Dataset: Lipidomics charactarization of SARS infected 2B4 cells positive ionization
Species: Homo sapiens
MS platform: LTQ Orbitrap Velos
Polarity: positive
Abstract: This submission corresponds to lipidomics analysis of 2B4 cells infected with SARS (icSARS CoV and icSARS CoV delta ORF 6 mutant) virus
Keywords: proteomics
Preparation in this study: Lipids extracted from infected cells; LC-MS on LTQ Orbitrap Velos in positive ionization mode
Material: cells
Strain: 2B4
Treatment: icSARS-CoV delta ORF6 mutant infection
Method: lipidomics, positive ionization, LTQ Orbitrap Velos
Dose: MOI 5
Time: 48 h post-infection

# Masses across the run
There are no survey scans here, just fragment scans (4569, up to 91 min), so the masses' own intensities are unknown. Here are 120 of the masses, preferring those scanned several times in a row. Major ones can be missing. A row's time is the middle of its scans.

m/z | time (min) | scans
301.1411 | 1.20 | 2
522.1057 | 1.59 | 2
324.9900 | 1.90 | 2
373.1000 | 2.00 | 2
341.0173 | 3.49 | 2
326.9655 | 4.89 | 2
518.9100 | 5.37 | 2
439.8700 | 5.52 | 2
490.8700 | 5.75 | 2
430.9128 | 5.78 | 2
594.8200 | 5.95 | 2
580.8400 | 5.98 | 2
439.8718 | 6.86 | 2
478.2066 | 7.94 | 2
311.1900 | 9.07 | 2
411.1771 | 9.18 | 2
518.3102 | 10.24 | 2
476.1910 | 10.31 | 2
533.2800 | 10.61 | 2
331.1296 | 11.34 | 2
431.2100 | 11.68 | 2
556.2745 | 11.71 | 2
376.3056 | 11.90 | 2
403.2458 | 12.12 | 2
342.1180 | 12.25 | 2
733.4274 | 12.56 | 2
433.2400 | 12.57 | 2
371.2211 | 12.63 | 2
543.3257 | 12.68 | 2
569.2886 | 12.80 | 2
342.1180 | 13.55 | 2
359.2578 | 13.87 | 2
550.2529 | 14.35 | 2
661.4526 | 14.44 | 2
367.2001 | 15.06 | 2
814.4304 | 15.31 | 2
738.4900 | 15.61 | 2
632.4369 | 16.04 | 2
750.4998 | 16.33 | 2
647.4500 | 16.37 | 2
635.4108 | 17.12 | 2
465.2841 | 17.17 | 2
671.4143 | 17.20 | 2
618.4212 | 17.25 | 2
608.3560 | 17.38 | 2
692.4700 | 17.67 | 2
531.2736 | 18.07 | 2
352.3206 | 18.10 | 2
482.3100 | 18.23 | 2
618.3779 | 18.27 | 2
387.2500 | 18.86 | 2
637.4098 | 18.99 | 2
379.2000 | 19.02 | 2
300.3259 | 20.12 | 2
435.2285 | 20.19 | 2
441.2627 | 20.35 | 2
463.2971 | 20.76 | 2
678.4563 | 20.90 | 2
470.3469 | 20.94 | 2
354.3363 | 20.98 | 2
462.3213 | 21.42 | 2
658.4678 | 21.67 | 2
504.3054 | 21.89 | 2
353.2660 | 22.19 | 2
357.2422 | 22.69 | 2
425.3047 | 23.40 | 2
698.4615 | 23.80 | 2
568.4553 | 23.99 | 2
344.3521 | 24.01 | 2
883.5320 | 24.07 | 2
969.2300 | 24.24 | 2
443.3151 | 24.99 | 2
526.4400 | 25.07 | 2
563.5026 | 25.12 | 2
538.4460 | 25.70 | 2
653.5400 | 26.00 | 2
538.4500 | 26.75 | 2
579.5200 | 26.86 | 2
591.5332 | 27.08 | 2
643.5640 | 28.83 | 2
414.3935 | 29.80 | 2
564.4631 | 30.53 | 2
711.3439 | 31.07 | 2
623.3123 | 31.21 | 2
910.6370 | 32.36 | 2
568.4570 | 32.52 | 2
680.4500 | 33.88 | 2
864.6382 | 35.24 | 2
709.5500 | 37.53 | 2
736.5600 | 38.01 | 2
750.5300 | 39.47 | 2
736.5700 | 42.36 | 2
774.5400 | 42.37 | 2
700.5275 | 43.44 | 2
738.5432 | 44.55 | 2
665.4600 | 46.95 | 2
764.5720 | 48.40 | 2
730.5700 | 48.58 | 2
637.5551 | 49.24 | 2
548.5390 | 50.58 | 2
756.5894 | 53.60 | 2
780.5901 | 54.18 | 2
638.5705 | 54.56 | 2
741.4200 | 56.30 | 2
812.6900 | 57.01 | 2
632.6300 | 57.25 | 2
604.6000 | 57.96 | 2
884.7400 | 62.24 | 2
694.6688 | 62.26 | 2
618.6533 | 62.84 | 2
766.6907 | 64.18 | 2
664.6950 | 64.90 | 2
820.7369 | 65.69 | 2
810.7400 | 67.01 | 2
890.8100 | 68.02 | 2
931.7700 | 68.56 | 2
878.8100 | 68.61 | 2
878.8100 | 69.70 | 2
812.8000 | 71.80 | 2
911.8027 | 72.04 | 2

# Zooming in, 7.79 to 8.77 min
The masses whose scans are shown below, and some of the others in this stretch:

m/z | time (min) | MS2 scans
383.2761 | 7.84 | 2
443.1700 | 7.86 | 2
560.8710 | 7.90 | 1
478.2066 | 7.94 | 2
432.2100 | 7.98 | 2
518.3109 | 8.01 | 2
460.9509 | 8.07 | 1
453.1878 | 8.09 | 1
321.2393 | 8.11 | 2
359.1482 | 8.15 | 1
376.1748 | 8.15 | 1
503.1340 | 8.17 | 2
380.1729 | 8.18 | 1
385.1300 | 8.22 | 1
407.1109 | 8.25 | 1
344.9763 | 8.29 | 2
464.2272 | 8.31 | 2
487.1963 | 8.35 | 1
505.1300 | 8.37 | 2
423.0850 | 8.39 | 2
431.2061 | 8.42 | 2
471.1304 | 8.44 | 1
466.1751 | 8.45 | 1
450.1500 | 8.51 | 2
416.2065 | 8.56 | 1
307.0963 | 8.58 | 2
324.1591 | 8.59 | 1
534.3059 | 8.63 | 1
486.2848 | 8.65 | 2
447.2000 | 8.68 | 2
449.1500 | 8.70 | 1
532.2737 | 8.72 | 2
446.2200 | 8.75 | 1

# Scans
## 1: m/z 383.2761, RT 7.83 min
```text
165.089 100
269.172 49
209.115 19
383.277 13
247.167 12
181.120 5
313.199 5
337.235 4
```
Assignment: Formula candidates: C20H40NaO5+ 0.09. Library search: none.

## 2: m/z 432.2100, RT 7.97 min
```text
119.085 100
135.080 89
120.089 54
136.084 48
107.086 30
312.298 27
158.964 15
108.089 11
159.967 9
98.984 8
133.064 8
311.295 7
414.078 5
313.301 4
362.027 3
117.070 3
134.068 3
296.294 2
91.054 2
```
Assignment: By mass alone: 135.080 C9H11O+, 119.085 C9H11+, 107.086 C8H11+. Formula: undetermined. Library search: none.

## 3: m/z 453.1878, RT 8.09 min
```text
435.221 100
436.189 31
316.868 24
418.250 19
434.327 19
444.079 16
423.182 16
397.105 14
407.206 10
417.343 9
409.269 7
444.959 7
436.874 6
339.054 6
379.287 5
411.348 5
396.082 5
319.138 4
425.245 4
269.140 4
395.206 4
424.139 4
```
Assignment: Composition C24H30NaO7+; not identified further. Another ion of the same compound would help confirm this. Some main peaks are unassigned, so the spectrum may be mixed.

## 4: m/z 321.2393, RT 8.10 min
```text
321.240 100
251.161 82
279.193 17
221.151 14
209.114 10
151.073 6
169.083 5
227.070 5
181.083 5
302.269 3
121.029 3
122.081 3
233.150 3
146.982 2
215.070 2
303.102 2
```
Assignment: Mass differences fit C3H6 to 279.193. Formula candidates: C18H34NaO3+ 0.13. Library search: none.

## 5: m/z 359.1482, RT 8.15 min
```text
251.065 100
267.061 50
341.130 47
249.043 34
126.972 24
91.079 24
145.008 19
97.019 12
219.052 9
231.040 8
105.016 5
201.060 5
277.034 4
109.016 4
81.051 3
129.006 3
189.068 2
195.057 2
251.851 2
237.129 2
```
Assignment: Tentative composition C20H23O6+. A better scan would help confirm this. Some main peaks are unassigned, so the spectrum may be mixed.

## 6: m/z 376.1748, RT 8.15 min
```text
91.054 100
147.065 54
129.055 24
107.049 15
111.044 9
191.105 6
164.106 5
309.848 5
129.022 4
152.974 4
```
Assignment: C20H26NO6+; most likely C20H22O6 as [M+NH4]+. No structure assigned.
Candidates for C20H22O6 [M+NH4]+, with the chance of each: OCC(O)C1OC(c2ccccc2)OC2COC(c3ccccc3)OC21, p=13% | OC1COC(c2ccccc2)OC1C(O)C1COC(c2ccccc2)O1, p=8% | OCC1OC(c2ccccc2)OC2C(CO)OC(c3ccccc3)OC12, p=8% | OC(C1COC(c2ccccc2)O1)C(O)C1COC(c2ccccc2)O1, p=7% | OC1COC(c2ccccc2)OC(C2COC(c3ccccc3)O2)C1O, p=5% | none of these, p=59%
Annotated peaks: 91.054: C7H7+ | 107.049: C7H7O+ | 111.044: C6H7O2+ | 129.055: C6H9O3+ | 147.065: C6H11O4+

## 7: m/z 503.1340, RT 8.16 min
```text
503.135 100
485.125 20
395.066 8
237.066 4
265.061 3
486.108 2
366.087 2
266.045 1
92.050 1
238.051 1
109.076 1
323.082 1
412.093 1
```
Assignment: Tentative composition C29H19N4O5+.
Candidates for C29H18N4O5 [M+H]+, with the chance of each: Cc1cccc(N2C(=O)c3ccc(C(=O)c4ccc5c(c4)C(=O)N(c4cccc(C)n4)C5=O)cc3C2=O)n1, p=19% | O=C(c1ccc2c(c1)C(=O)N(Cc1cccnc1)C2=O)c1ccc2c(c1)C(=O)N(Cc1cccnc1)C2=O, p=11% | none of these, p=70%
Annotated peaks: 92.050: C6H6N+ | 237.066: C14H9N2O2+ | 265.061: C15H9N2O3+ | 266.045: C15H8NO4+ | 366.087: C22H12N3O3+ (loss of C7H7NO2) | 485.125: C29H17N4O4+ (loss of H2O) | 486.108: C29H16N3O5+ (loss of NH3) | 503.135: C29H19N4O5+ (precursor)

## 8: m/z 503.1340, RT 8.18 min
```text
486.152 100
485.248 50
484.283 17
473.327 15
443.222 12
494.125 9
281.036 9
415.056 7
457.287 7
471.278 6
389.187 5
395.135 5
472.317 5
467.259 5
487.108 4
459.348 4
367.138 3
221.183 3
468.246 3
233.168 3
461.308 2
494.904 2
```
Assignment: Tentative composition C29H19N4O5+. A better scan would help confirm this.

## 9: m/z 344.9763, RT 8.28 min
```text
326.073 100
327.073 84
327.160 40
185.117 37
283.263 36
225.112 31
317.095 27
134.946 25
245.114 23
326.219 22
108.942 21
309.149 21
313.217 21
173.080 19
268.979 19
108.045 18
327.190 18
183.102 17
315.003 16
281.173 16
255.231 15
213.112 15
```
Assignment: By mass alone: 108.045 C6H6NO+. Formula: undetermined. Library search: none.

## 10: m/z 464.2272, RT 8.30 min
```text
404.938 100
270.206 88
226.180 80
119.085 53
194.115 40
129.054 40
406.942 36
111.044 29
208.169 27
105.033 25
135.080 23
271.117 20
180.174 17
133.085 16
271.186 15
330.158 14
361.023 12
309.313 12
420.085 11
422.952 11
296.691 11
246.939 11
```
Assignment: Tentative composition C24H34NO8+.
Annotated peaks: 105.033: C7H5O+ | 111.044: C6H7O2+ | 119.085: C9H11+ | 129.054: C6H9O3+ | 133.085: C6H13O3+ | 135.080: C9H11O+ | 180.174: C12H22N+ | 208.169: C13H22NO+ | 226.180: C13H24NO2+ | 270.206: C15H28NO3+ (loss of C9H6O5) | 271.117: C13H19O6+ (loss of C11H15NO2)

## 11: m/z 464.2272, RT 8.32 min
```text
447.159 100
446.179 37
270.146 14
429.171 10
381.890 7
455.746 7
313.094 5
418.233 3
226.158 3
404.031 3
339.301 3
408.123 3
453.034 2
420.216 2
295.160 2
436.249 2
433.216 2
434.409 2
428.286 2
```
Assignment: Tentative composition C24H34NO8+. A better scan would help confirm this. Some main peaks are unassigned, so the spectrum may be mixed.

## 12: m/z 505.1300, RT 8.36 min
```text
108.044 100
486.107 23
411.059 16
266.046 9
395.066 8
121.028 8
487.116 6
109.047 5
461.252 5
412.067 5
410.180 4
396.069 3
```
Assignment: By mass alone: 108.044 C6H6NO+. Formula candidates: C26H19F2N4O5+ 0.24; C23H20F3N4O6+ 0.12. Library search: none.

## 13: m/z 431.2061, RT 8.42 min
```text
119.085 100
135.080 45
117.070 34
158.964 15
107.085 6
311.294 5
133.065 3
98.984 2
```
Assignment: Tentative composition C24H31O7+.
Annotated peaks: 107.085: C8H11+ | 117.070: C9H9+ | 119.085: C9H11+ | 135.080: C9H11O+

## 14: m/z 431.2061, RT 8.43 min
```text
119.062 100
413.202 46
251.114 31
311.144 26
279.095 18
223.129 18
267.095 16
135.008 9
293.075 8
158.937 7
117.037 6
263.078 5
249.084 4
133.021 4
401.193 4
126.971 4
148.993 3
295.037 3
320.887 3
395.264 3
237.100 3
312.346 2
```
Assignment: Tentative composition C24H31O7+. A better scan would help confirm this. Some main peaks are unassigned, so the spectrum may be mixed.

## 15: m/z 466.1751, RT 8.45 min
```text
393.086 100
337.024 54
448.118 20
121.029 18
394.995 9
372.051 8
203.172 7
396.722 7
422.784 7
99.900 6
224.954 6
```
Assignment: Formula candidates: C28H24N3O4+ 0.41. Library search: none.

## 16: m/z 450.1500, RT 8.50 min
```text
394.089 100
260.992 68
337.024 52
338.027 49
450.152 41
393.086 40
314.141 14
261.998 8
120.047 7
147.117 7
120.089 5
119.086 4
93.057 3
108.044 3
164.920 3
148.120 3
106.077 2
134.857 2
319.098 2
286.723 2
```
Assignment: Mass differences fit C4H8 to 394.089. By mass alone: 147.117 C11H15+. Formula: undetermined. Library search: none.

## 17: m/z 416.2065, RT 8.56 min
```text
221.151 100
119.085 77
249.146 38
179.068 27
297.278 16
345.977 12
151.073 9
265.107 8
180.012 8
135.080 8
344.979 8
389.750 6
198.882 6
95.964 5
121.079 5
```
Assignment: Tentative composition C23H30NO6+. A better scan would help confirm this. Some main peaks are unassigned, so the spectrum may be mixed.

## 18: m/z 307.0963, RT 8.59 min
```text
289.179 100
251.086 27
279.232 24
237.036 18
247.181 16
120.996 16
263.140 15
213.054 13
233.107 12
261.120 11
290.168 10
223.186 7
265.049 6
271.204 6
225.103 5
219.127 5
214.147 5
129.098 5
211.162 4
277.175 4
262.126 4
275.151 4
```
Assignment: Composition C19H15O4+; not identified further. A better scan would help confirm this. Some main peaks are unassigned, so the spectrum may be mixed.

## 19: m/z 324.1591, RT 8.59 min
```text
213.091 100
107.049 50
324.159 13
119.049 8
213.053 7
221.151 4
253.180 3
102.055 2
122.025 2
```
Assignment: C20H22NO3+; most likely C20H18O3 as [M+NH4]+. No structure assigned.
Annotated peaks: 107.049: C7H7O+ | 119.049: C8H7O+ | 213.091: C14H13O2+ (loss of C6H9NO) | 324.159: C20H22NO3+ (precursor)

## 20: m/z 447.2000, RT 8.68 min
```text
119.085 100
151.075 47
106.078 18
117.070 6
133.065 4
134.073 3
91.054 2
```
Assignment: C24H31O8+; most likely C24H30O8 as [M+H]+. No structure assigned.
Candidates for C24H30O8 [M+H]+, with the chance of each: COc1ccc(C2OC3COC(c4ccc(C)c(C)c4)OC3C(C(O)CO)O2)cc1OC, p=12% | COc1ccc(C2OCC3OC(c4ccc(C)c(C)c4)OC(C(O)CO)C3O2)cc1OC, p=9% | none of these, p=79%
Annotated peaks: 106.078: C8H10+• | 117.070: C9H9+ | 119.085: C9H11+ | 133.065: C9H9O+ | 151.075: C9H11O2+

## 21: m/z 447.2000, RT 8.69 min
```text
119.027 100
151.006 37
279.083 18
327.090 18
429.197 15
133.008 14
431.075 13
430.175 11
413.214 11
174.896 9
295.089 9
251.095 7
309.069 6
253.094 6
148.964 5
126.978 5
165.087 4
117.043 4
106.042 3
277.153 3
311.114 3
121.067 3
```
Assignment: Composition C24H31O8+; not identified further. A better scan would help confirm this. Some main peaks are unassigned, so the spectrum may be mixed.

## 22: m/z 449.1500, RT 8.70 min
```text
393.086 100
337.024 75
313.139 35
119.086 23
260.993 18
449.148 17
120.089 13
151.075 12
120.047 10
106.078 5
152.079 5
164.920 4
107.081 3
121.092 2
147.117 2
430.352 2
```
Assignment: Tentative composition C19H31O8P2+. A better scan would help confirm this.
Candidates for C19H30O8P2 [M+H]+, with the chance of each: CC(C)(C)c1ccc(OP2(=O)OCC3(COP(=O)(O)OC3)CO2)c(C(C)(C)C)c1, p=28% | none of these, p=72%
Annotated peaks: 119.086: C9H11+ | 151.075: C9H11O2+ | 260.993: C5H11O8P2+ (loss of C14H20) | 337.024: C11H15O8P2+ (loss of C8H16) | 393.086: C15H23O8P2+ (loss of C4H8) | 449.148: C19H31O8P2+ (precursor)

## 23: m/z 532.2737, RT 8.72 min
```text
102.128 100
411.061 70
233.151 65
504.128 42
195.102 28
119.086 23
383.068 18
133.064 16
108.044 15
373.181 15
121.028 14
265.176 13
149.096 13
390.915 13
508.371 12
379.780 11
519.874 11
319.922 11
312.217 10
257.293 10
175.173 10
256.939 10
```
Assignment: By mass alone: 119.086 C9H11+, 102.128 C6H16N+. Formula: undetermined. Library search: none.

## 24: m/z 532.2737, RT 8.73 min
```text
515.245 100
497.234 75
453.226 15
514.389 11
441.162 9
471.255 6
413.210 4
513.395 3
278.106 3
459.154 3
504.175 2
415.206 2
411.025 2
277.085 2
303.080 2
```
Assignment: Formula only (level 4): ion C21H38N7O9+; adduct uncertain.
Annotated peaks: 471.255: C20H35N6O7+ (loss of CH3NO2) | 497.234: C21H33N6O8+ (loss of H2O + NH3) | 515.245: C21H35N6O9+ (loss of NH3)

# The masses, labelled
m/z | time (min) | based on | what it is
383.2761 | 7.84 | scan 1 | unassigned
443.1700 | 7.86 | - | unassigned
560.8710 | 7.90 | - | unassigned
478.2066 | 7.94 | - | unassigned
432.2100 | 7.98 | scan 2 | unassigned
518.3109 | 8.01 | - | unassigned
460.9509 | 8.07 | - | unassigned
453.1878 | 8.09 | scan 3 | probably C24H30NaO7+ (the spectrum may be mixed)
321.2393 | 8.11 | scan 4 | unassigned
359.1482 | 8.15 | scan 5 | tentatively C20H23O6+ (the spectrum may be mixed)
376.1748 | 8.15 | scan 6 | probably C20H22O6 [M+NH4]+
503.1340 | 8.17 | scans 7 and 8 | tentatively C29H19N4O5+
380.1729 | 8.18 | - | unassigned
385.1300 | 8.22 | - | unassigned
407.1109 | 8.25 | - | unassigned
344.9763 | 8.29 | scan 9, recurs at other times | unassigned (perhaps background, or a peak's tail)
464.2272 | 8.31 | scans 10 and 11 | tentatively C24H34NO8+
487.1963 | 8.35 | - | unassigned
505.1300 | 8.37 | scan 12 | unassigned
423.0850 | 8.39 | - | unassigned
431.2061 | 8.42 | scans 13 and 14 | tentatively C24H31O7+
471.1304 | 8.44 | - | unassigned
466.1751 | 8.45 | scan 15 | unassigned
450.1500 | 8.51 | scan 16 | unassigned
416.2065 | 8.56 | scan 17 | tentatively C23H30NO6+ (the spectrum may be mixed)
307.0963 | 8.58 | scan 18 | probably C19H15O4+ (the spectrum may be mixed)
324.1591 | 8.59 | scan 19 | probably C20H18O3 [M+NH4]+
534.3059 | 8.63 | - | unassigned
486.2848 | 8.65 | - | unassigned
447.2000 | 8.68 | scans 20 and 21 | probably C24H30O8 [M+H]+
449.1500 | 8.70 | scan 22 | tentatively C19H31O8P2+
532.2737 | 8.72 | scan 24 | C21H38N7O9+
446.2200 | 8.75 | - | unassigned